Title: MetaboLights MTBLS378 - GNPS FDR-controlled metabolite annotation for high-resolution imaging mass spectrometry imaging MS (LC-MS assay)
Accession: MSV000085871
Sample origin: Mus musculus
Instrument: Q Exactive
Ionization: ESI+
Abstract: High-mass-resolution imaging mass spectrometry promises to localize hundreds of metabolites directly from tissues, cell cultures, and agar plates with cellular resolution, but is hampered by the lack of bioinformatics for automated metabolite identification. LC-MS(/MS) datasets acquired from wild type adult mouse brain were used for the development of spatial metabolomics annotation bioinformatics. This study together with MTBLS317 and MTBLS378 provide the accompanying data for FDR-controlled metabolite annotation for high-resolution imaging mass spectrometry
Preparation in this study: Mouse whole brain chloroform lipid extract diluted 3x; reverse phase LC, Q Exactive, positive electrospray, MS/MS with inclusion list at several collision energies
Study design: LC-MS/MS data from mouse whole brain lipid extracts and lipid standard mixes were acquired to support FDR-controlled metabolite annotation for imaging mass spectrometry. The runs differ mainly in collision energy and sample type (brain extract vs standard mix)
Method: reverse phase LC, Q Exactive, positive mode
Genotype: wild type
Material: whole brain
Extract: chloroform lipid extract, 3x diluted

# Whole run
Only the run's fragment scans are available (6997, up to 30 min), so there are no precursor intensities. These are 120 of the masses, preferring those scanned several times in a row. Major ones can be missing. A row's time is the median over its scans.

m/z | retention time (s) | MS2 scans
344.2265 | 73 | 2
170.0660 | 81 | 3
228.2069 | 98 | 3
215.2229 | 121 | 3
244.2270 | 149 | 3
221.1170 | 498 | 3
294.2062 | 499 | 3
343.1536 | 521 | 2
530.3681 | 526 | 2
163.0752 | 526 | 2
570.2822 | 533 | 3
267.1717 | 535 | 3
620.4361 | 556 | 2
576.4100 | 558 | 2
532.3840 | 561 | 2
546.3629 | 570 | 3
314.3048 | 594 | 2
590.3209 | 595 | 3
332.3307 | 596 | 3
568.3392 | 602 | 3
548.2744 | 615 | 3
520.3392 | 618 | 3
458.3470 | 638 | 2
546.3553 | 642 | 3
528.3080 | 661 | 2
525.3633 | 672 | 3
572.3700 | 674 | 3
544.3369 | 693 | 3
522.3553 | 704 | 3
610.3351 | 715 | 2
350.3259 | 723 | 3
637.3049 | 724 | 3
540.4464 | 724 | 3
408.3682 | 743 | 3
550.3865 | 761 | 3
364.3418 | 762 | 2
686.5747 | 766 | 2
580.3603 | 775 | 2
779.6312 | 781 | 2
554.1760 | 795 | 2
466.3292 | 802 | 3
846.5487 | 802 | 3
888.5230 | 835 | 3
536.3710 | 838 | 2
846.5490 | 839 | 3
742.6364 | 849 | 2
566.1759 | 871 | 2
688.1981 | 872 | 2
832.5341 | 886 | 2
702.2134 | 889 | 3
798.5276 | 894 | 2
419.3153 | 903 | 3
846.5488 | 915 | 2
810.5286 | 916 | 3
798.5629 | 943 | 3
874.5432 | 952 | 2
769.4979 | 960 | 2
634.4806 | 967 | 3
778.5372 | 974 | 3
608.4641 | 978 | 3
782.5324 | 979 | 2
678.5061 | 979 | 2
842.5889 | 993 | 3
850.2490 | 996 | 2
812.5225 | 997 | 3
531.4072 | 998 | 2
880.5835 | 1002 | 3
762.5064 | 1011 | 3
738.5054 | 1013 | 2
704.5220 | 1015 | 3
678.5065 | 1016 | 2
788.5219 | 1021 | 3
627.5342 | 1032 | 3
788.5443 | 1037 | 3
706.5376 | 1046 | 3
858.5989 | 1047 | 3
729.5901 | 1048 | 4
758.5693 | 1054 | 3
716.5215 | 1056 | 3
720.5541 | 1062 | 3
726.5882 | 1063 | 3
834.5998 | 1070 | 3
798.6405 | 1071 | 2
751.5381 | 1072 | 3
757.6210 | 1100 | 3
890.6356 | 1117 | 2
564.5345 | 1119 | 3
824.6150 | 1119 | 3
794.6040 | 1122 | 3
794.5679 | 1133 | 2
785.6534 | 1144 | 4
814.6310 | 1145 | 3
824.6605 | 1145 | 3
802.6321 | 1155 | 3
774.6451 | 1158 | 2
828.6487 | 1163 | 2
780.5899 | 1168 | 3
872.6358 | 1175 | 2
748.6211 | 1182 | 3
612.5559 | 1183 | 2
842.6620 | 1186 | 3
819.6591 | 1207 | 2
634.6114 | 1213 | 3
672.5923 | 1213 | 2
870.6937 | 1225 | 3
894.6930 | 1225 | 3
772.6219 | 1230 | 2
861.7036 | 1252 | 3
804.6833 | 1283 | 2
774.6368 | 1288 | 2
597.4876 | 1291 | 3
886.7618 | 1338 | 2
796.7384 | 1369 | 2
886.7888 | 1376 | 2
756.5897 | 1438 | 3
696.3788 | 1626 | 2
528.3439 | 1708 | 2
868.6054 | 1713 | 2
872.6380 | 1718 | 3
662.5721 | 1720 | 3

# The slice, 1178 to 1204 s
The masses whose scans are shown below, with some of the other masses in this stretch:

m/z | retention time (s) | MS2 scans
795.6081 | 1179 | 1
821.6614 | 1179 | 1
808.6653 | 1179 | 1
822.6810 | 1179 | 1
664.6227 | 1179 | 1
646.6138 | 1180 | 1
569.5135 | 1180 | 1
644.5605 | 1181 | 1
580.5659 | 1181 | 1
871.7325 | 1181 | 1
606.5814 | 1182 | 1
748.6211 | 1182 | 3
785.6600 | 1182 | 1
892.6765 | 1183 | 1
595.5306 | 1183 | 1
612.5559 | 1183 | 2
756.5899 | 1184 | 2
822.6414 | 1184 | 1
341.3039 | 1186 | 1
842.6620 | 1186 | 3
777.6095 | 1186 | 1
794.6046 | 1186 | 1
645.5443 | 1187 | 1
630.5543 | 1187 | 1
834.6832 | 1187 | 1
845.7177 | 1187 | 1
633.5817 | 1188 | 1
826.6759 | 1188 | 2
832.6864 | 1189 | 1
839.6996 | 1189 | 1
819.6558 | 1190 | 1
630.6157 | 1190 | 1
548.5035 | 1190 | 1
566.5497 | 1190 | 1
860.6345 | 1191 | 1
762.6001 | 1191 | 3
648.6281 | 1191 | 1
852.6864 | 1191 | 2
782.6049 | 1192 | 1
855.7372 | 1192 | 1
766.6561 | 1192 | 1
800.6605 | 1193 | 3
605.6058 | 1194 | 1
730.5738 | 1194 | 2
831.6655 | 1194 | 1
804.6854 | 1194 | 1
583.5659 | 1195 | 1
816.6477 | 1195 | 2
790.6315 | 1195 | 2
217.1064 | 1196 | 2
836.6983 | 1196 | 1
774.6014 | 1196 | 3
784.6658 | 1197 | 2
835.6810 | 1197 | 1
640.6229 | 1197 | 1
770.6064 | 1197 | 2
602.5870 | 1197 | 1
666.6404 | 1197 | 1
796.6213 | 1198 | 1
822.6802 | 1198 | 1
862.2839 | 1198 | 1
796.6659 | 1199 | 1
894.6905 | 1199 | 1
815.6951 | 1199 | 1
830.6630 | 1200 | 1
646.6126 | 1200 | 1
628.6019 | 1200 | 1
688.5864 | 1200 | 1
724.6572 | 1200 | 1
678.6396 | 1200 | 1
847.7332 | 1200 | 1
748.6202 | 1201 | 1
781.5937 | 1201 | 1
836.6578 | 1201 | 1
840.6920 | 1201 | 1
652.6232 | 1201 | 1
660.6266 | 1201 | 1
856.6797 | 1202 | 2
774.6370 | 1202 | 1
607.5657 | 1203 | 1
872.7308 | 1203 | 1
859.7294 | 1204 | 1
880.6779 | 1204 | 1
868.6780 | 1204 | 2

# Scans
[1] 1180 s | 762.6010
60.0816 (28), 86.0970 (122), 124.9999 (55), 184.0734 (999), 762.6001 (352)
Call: Lipid: PC 34:0 (C42H84NO8P, [M+H]+). Only the total of carbons and double bonds is known.
Peaks: 762.6001 C42H85NO8P+ precursor; 124.9999 C2H6O4P+; 86.0970 C5H12N+

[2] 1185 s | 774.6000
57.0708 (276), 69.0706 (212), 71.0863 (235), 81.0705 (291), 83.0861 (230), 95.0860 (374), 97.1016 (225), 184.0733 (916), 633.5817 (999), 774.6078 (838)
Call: Ion formula C43H85NO8P+; adduct and structure open.
Peaks: 774.6078 C43H85NO8P+ precursor; 633.5817 C41H77O4+; 97.1016 C7H13+; 95.0860 C7H11+; 83.0861 C6H11+; 81.0705 C6H9+; 71.0863 C5H11+; 69.0706 C5H9+; 57.0708 C4H9+

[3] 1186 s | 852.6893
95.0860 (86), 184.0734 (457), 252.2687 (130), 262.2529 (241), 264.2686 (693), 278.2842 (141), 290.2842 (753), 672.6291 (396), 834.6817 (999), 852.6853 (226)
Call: Precursor loses H2O to 834.6817, C6H12O6 to 672.6291. Fragments with one fitting formula: 95.0860 C7H11+. Formula: undetermined. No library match.

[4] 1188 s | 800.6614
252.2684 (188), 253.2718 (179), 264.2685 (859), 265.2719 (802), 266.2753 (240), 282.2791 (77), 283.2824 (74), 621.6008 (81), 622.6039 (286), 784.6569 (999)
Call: Ion formula C46H90NO9+; adduct and structure open. Some main peaks are unassigned, so the spectrum may be mixed.

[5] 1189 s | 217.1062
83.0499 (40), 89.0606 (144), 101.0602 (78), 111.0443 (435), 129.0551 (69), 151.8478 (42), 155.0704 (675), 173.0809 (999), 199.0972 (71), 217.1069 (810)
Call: [M+H]+ of C10H16O5; best candidate, uncertain: Lactone G (AA-DEG), O=C1CCCCC(=O)OCCOCCO1.
Ranked candidates for C10H16O5 [M+H]+: Lactone G (AA-DEG), O=C1CCCCC(=O)OCCOCCO1, p=0.61; something else, p=0.39
Peaks: 217.1069 C10H17O5+ precursor; 199.0972 C10H15O4+ (loss of H2O); 173.0809 C8H13O4+ (loss of C2H4O); 155.0704 C8H11O3+ (loss of C2H6O2); 129.0551 C6H9O3+ (loss of C4H8O2); 111.0443 C6H7O2+; 101.0602 C5H9O2+; 89.0606 C4H9O2+; 83.0499 C5H7O+

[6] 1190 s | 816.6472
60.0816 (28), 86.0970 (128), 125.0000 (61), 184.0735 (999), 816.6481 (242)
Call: Fragments are those of a phosphatidylcholine. Mass fits PC 38:1, C46H90NO8P, as [M+H]+.
Peaks: 816.6481 C46H91NO8P+ precursor; 125.0000 C2H6O4P+; 86.0970 C5H12N+

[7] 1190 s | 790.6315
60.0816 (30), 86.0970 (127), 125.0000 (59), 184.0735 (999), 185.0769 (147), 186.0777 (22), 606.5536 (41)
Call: [M+H]+ of PC 36:0, C44H88NO8P (rule-based lipid annotation).
Peaks: 125.0000 C2H6O4P+; 86.0970 C5H12N+

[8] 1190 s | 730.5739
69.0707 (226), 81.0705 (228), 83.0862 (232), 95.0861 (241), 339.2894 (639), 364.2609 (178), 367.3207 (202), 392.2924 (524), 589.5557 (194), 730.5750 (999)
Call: Lipid PE O-36:2 (C41H80NO7P, [M+H]+); chains and positions are not fixed.
Peaks: 730.5750 C41H81NO7P+ precursor; 589.5557 C39H73O3+; 392.2924 C20H43NO4P+; 367.3207 C23H43O3+; 364.2609 C22H36O4+•; 339.2894 C21H39O3+; 95.0861 C7H11+; 83.0862 C6H11+; 81.0705 C6H9+; 69.0707 C5H9+

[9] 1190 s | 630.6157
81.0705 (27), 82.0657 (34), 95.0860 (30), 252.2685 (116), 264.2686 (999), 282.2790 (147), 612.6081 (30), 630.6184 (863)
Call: Ion formula C42H80NO2+; adduct and structure open. Class: Sphingolipids.
Peaks: 630.6184 C42H80NO2+ precursor; 264.2686 C18H34N+

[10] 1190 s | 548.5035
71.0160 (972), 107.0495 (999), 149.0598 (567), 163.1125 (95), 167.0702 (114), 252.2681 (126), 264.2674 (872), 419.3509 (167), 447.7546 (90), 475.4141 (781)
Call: Ion formula C35H66NO3+; adduct and structure open. This scan alone may not settle the call.

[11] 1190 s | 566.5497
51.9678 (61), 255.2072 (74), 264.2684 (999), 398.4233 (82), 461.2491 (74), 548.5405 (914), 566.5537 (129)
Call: Best ion formula, uncertain: C36H72NO3+.

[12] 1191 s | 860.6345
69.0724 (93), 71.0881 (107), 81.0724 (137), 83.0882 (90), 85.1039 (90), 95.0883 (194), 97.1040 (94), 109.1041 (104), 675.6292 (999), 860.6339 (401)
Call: Level 3: PS 41:1 | C47H90NO10P | [M+H]+. Sum composition; the individual chains are not resolved.
Peaks: 860.6339 C47H91NO10P+ precursor; 675.6292 C44H83O4+

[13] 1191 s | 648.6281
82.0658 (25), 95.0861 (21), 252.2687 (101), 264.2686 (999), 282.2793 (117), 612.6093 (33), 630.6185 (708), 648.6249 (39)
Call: Fragments are those of a ceramide. Mass fits Cer 18:1;O2/24:1, C42H81NO3, as [M+H]+. Double-bond positions are not determined.
Peaks: 648.6249 C42H82NO3+ precursor; 630.6185 C42H80NO2+ (loss of H2O); 282.2793 C18H36NO+; 264.2686 C18H34N+; 252.2687 C17H34N+

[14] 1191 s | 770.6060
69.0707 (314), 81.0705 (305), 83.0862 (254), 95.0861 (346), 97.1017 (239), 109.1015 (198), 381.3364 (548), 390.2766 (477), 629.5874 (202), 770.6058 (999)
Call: Best ion formula, uncertain: C42H86NNaO7P+. This ion alone may not settle the call.
Peaks: 770.6058 C42H86NNaO7P+ precursor; 629.5874 C40H78NaO3+; 390.2766 C18H42NNaO4P+; 109.1015 C8H13+; 97.1017 C7H13+; 95.0861 C7H11+; 83.0862 C6H11+; 81.0705 C6H9+; 69.0707 C5H9+

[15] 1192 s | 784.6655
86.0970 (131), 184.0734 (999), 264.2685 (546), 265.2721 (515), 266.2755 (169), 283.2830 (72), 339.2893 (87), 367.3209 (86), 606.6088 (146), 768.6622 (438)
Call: Fragments are those of a hexosylceramide. Mass fits HexCer 18:1;O2/22:0, C46H89NO8, as [M+H]+. Double-bond positions are not determined.
Peaks: 367.3209 C23H43O3+

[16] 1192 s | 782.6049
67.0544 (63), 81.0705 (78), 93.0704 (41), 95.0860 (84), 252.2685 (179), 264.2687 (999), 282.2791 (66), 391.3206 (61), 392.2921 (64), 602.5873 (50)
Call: Best ion formula, uncertain: C45H85NO7P+.
Peaks: 602.5873 C40H76NO2+; 391.3206 C25H43O3+; 282.2791 C18H36NO+; 264.2687 C18H34N+; 252.2685 C17H34N+; 95.0860 C7H11+; 93.0704 C7H9+; 81.0705 C6H9+; 67.0544 C5H7+

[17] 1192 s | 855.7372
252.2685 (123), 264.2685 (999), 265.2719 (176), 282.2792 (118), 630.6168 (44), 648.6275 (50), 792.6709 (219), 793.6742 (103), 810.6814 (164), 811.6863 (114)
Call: C50H99N2O8+; most likely C50H95NO8 as [M+NH4]+. No structure assigned.
Peaks: 282.2792 C18H36NO+; 264.2685 C18H34N+

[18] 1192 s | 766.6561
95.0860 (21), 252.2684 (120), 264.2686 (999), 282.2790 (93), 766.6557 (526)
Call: C46H88NO7+; most likely C46H89NO8 as [M+H-H2O]+. No structure assigned.
Peaks: 766.6557 C46H88NO7+ precursor; 264.2686 C18H34N+

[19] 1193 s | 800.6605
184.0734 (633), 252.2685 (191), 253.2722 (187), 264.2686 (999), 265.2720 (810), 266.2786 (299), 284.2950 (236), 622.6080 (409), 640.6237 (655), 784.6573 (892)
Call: Formula: undetermined. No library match.

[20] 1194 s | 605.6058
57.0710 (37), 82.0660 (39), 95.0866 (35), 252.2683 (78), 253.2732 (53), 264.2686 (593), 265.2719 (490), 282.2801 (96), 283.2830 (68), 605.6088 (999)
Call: Best ion formula, uncertain: C40H78NO2+. The selected precursor is its M+1 isotope peak.

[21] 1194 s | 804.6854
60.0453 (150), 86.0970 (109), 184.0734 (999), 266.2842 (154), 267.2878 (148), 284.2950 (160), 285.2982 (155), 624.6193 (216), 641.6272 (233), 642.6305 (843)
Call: Level 3: PC O-38:0 | C46H94NO7P | [M+H]+. Sum composition; the individual chains are not resolved.
Peaks: 641.6272 C44H81O2+; 284.2950 C18H38NO+; 266.2842 C18H36N+; 86.0970 C5H12N+; 60.0453 C2H6NO+

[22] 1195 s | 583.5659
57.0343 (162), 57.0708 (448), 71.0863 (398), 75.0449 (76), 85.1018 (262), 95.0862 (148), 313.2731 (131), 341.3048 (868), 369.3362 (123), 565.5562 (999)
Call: Ion formula C37H75O4+; adduct and structure open.
Peaks: 565.5562 C37H73O3+ (loss of H2O); 95.0862 C7H11+; 85.1018 C6H13+; 75.0449 C3H7O2+; 71.0863 C5H11+; 57.0708 C4H9+; 57.0343 C3H5O+

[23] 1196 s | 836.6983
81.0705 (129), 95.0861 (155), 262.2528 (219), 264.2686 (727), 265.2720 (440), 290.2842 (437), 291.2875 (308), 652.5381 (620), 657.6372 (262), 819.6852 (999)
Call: hexosylceramide; HexCer 44:3;O2; C50H93NO8; [M+H]+. Only the total of carbons and double bonds is known.
Peaks: 657.6372 C48H81+; 290.2842 C20H36N+; 264.2686 C18H34N+; 95.0861 C7H11+; 81.0705 C6H9+

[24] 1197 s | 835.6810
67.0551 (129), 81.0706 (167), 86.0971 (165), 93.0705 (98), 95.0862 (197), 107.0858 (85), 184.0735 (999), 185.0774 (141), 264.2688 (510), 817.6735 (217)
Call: Precursor loses H2O to 817.6735. Fragments with one fitting formula: 107.0858 C8H11+, 95.0862 C7H11+, 93.0705 C7H9+, 86.0971 C5H12N+, 81.0706 C6H9+, 67.0551 C5H7+. Formula: undetermined. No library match.

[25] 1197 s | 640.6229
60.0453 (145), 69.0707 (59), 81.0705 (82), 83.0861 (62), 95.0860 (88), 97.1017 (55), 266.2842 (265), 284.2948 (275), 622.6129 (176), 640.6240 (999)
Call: Ion formula C40H82NO4+; adduct and structure open.
Peaks: 640.6240 C40H82NO4+ precursor; 284.2948 C18H38NO+; 266.2842 C18H36N+; 97.1017 C7H13+; 95.0860 C7H11+; 83.0861 C6H11+; 81.0705 C6H9+; 69.0707 C5H9+; 60.0453 C2H6NO+

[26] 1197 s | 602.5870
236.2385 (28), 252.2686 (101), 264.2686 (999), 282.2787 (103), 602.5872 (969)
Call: Ion formula C40H76NO2+; adduct and structure open. Class: Sphingolipids.
Peaks: 602.5872 C40H76NO2+ precursor; 264.2686 C18H34N+; 252.2686 C17H34N+

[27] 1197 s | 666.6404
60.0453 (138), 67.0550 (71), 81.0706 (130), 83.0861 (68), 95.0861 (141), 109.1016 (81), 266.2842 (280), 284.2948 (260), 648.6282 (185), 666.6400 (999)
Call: Tentatively the lipid Cer 42:1;O3 (C42H83NO4, [M+H]+).
Peaks: 666.6400 C42H84NO4+ precursor; 284.2948 C18H38NO+; 266.2842 C18H36N+; 109.1016 C8H13+; 95.0861 C7H11+; 83.0861 C6H11+; 81.0706 C6H9+; 67.0550 C5H7+; 60.0453 C2H6NO+

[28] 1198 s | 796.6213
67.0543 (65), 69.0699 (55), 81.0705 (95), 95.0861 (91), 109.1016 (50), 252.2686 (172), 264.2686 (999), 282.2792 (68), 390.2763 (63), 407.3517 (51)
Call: Best ion formula, uncertain: C46H87NO7P+.
Peaks: 282.2792 C18H36NO+; 264.2686 C18H34N+; 252.2686 C17H34N+; 109.1016 C8H13+; 95.0861 C7H11+; 81.0705 C6H9+; 69.0699 C5H9+; 67.0543 C5H7+

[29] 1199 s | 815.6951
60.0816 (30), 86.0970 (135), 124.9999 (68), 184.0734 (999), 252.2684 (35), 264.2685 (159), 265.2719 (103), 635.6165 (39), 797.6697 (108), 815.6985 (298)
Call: Lipid SM 42:1;O2 (C47H95N2O6P, [M+H]+); chains and positions are not fixed.
Peaks: 815.6985 C47H96N2O6P+ precursor; 124.9999 C2H6O4P+; 86.0970 C5H12N+

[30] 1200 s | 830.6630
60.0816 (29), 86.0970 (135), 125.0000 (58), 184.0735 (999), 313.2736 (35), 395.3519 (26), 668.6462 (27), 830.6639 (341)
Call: PC 39:1, C47H92NO8P, [M+H]+; phosphatidylcholine by its class-specific fragments.
Peaks: 830.6639 C47H93NO8P+ precursor; 125.0000 C2H6O4P+; 86.0970 C5H12N+

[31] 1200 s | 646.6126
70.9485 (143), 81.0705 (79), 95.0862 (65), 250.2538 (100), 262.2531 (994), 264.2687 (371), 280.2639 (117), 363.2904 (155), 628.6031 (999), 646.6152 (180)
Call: ceramide; Cer 42:3;O2; C42H79NO3; [M+H]+. Sum composition; the individual chains are not resolved.
Peaks: 646.6152 C42H80NO3+ precursor; 628.6031 C42H78NO2+ (loss of H2O); 363.2904 C23H39O3+; 280.2639 C18H34NO+; 264.2687 C18H34N+; 262.2531 C18H32N+; 250.2538 C17H32N+; 95.0862 C7H11+; 81.0705 C6H9+

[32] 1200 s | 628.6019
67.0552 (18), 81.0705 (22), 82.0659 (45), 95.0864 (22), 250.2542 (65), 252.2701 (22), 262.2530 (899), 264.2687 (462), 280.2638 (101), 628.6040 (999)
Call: Elutes with scan 31, and the two masses fit one molecule, C42H79NO3, as [M+H]+ there and [M+H-H2O]+ here. So this ion is probably C42H78NO2+.
Peaks: 628.6040 C42H78NO2+ precursor; 280.2638 C18H34NO+; 264.2687 C18H34N+; 262.2530 C18H32N+; 250.2542 C17H32N+; 82.0659 C5H8N+

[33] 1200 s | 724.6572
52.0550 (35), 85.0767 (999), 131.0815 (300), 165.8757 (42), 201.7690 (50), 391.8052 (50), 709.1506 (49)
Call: Fragments with one fitting formula: 131.0815 C5H11N2O2+, 85.0767 C4H9N2+. Formula: undetermined. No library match.

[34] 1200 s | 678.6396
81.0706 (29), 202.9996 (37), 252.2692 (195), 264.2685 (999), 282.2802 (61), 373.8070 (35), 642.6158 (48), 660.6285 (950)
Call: C43H84NO4+; most likely C43H83NO4 as [M+H]+. No structure assigned.
Peaks: 282.2802 C18H36NO+; 264.2685 C18H34N+; 252.2692 C17H34N+

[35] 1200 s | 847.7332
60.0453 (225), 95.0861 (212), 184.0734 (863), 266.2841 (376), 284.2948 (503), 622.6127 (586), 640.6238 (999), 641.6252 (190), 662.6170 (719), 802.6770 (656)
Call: Precursor loses C2H7N to 802.6770. Fragments with one fitting formula: 95.0861 C7H11+, 60.0453 C2H6NO+. Formula: undetermined. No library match.

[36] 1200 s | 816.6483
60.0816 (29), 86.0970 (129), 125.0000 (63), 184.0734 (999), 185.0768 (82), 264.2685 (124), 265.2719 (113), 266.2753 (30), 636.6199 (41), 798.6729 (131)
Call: phosphatidylcholine; PC 38:1; C46H90NO8P; [M+H]+. Only the total of carbons and double bonds is known.
Peaks: 125.0000 C2H6O4P+; 86.0970 C5H12N+

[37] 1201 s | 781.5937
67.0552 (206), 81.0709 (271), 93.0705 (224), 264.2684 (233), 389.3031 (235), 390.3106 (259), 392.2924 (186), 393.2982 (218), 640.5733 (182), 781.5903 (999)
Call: Fragments with one fitting formula: 93.0705 C7H9+, 81.0709 C6H9+, 67.0552 C5H7+. Formula: undetermined. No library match.

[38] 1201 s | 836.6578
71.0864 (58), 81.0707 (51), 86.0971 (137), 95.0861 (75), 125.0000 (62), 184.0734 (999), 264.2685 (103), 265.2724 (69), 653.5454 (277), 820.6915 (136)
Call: Fragments with one fitting formula: 95.0861 C7H11+, 86.0971 C5H12N+, 81.0707 C6H9+, 71.0864 C5H11+. Formula: undetermined. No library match.

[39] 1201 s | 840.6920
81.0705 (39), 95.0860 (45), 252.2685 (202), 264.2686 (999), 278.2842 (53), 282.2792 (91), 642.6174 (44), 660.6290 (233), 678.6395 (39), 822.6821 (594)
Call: Tentatively the lipid HexCer 43:2;O3 (C49H93NO9, [M+H]+).
Peaks: 822.6821 C49H92NO8+ (loss of H2O); 660.6290 C43H82NO3+; 282.2792 C18H36NO+; 278.2842 C19H36N+; 264.2686 C18H34N+; 252.2685 C17H34N+; 95.0860 C7H11+

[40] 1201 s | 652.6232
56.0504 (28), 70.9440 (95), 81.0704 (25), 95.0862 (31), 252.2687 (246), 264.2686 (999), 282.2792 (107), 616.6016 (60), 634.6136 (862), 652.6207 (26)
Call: C41H82NO4+; most likely C41H81NO4 as [M+H]+. No structure assigned.
Peaks: 652.6207 C41H82NO4+ precursor; 634.6136 C41H80NO3+ (loss of H2O); 282.2792 C18H36NO+; 264.2686 C18H34N+; 252.2687 C17H34N+

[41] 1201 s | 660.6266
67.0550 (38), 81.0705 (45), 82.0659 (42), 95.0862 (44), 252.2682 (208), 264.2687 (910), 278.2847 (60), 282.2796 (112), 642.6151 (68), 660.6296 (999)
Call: Appears at about the same time as scan 34, and the two masses fit one molecule, C43H83NO4, as [M+H]+ there and [M+H-H2O]+ here. From this scan alone: The fragments point to ceramide: Cer 18:1;O2/25:2, C43H81NO3, [M+H]+.
Peaks: 660.6296 C43H82NO3+ precursor; 282.2796 C18H36NO+; 278.2847 C19H36N+; 264.2687 C18H34N+; 95.0862 C7H11+; 82.0659 C5H8N+; 81.0705 C6H9+; 67.0550 C5H7+

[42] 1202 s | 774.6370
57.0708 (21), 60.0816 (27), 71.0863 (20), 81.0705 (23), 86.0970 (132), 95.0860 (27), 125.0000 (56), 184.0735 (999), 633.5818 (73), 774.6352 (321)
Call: [M+H]+ of PC O-36:1, C44H88NO7P (rule-based lipid annotation). Only the total of carbons and double bonds is known.
Peaks: 774.6352 C44H89NO7P+ precursor; 633.5818 C41H77O4+; 125.0000 C2H6O4P+; 86.0970 C5H12N+

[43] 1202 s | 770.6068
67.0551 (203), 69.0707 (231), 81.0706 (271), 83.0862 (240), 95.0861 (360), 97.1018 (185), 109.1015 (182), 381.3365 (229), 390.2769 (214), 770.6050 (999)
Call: Best ion formula, uncertain: C42H86NNaO7P+. This ion alone may not settle the call.
Peaks: 770.6050 C42H86NNaO7P+ precursor; 109.1015 C8H13+; 97.1018 C7H13+; 95.0861 C7H11+; 83.0862 C6H11+; 81.0706 C6H9+; 69.0707 C5H9+; 67.0551 C5H7+

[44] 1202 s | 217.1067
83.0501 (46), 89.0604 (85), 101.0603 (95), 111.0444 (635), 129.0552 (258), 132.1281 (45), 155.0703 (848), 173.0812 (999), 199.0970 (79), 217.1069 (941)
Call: [M+H]+ of C10H16O5; best candidate, uncertain: Lactone G (AA-DEG), O=C1CCCCC(=O)OCCOCCO1.
Ranked candidates for C10H16O5 [M+H]+: Lactone G (AA-DEG), O=C1CCCCC(=O)OCCOCCO1, p=0.62; something else, p=0.38
Peaks: 217.1069 C10H17O5+ precursor; 199.0970 C10H15O4+ (loss of H2O); 173.0812 C8H13O4+ (loss of C2H4O); 155.0703 C8H11O3+ (loss of C2H6O2); 129.0552 C6H9O3+ (loss of C4H8O2); 111.0444 C6H7O2+; 101.0603 C5H9O2+; 89.0604 C4H9O2+; 83.0501 C5H7O+

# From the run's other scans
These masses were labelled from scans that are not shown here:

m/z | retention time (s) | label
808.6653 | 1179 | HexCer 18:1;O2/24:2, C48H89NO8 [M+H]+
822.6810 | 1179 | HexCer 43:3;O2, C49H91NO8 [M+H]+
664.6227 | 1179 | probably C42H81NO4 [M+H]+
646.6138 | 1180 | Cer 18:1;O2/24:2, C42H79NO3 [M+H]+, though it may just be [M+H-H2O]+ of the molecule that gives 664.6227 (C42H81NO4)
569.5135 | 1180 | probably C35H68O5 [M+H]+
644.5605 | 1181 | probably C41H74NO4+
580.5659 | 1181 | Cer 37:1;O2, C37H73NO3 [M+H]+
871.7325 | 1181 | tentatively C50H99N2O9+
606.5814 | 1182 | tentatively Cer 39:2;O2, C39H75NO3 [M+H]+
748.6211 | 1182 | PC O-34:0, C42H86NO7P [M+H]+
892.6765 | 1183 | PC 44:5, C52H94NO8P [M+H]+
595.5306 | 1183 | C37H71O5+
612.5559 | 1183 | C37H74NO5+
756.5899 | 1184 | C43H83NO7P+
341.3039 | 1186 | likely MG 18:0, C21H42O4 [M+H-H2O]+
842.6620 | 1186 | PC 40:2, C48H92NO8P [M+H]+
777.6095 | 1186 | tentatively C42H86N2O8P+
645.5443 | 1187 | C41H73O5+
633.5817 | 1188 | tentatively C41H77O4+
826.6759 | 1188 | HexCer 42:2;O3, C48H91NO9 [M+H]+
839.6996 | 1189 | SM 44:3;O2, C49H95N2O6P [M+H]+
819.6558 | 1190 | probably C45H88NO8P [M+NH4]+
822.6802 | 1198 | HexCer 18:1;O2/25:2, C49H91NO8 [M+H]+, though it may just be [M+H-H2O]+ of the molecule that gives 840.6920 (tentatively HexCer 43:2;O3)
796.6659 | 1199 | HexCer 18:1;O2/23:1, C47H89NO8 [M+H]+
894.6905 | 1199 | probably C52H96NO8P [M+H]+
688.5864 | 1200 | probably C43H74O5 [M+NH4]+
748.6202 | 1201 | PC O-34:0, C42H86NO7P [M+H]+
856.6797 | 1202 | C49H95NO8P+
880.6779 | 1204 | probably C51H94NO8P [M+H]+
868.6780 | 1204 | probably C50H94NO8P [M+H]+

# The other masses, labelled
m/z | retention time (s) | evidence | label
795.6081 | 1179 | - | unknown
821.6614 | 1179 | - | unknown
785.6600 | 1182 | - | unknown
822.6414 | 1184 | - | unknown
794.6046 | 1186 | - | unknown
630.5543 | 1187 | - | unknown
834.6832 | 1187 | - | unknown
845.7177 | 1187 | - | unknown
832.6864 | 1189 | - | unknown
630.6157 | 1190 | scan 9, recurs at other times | C42H80NO2+ (perhaps background, or a peak's tail)
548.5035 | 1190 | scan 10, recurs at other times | probably C35H66NO3+ (perhaps background, or a peak's tail)
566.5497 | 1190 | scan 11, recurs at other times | tentatively C36H72NO3+ (perhaps background, or a peak's tail)
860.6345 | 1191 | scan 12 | PS 41:1, C47H90NO10P [M+H]+
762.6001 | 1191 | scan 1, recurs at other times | PC 34:0, C42H84NO8P [M+H]+ (perhaps background, or a peak's tail)
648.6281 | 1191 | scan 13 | Cer 18:1;O2/24:1, C42H81NO3 [M+H]+
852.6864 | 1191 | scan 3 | unknown
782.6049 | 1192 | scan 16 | tentatively C45H85NO7P+
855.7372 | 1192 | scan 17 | probably C50H95NO8 [M+NH4]+
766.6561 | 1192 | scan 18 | probably C46H89NO8 [M+H-H2O]+
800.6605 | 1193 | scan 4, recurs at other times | probably C46H90NO9+ (the spectrum may be mixed) (perhaps background, or a peak's tail)
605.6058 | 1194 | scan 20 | perhaps an isotope peak of C40H78NO2+
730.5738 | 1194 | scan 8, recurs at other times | PE O-36:2, C41H80NO7P [M+H]+ (perhaps background, or a peak's tail)
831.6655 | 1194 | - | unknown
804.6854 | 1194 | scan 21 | PC O-38:0, C46H94NO7P [M+H]+
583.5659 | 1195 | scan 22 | C37H75O4+
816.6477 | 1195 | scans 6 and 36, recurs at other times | PC 38:1, C46H90NO8P [M+H]+ (perhaps background, or a peak's tail)
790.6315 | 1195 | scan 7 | PC 36:0, C44H88NO8P [M+H]+
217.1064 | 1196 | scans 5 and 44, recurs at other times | tentatively Lactone G (AA-DEG), C10H16O5 [M+H]+, usually a lab contaminant (perhaps background, or a peak's tail)
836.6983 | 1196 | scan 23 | HexCer 44:3;O2, C50H93NO8 [M+H]+
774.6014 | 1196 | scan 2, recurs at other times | C43H85NO8P+ (perhaps background, or a peak's tail)
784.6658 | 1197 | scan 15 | HexCer 18:1;O2/22:0, C46H89NO8 [M+H]+
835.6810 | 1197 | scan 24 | unknown
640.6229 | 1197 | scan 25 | C40H82NO4+
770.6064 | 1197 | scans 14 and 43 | tentatively C42H86NNaO7P+
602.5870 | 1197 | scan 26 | C40H76NO2+
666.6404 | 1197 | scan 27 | tentatively Cer 42:1;O3, C42H83NO4 [M+H]+
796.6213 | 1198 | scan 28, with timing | tentatively C46H87NO7P+, though it may just be [M+Na]+ of the molecule that gives 774.6370 (PC O-36:1)
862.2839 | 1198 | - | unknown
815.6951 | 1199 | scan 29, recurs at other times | SM 42:1;O2, C47H95N2O6P [M+H]+ (perhaps background, or a peak's tail)
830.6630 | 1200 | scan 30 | PC 39:1, C47H92NO8P [M+H]+
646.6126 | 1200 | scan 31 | Cer 42:3;O2, C42H79NO3 [M+H]+
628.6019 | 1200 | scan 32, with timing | probably [M+H-H2O]+ of the molecule that gives 646.6126 (Cer 42:3;O2)
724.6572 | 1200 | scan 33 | unknown
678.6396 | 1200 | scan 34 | probably C43H83NO4 [M+H]+
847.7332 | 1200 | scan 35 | unknown
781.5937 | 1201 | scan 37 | unknown
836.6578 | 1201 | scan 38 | unknown
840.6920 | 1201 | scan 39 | tentatively HexCer 43:2;O3, C49H93NO9 [M+H]+
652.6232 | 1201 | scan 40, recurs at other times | probably C41H81NO4 [M+H]+ (perhaps background, or a peak's tail)
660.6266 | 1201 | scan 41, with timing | Cer 18:1;O2/25:2, C43H81NO3 [M+H]+, though it may just be [M+H-H2O]+ of the molecule that gives 678.6396 (C43H83NO4)
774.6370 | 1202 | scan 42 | PC O-36:1, C44H88NO7P [M+H]+
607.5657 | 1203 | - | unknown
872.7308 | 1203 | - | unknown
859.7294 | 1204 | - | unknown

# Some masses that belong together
- At 1200 s, 2 masses probably come from one molecule, Cer 42:3;O2 (C42H79NO3): 646.6126 [M+H]+ and 628.6019 [M+H-H2O]+.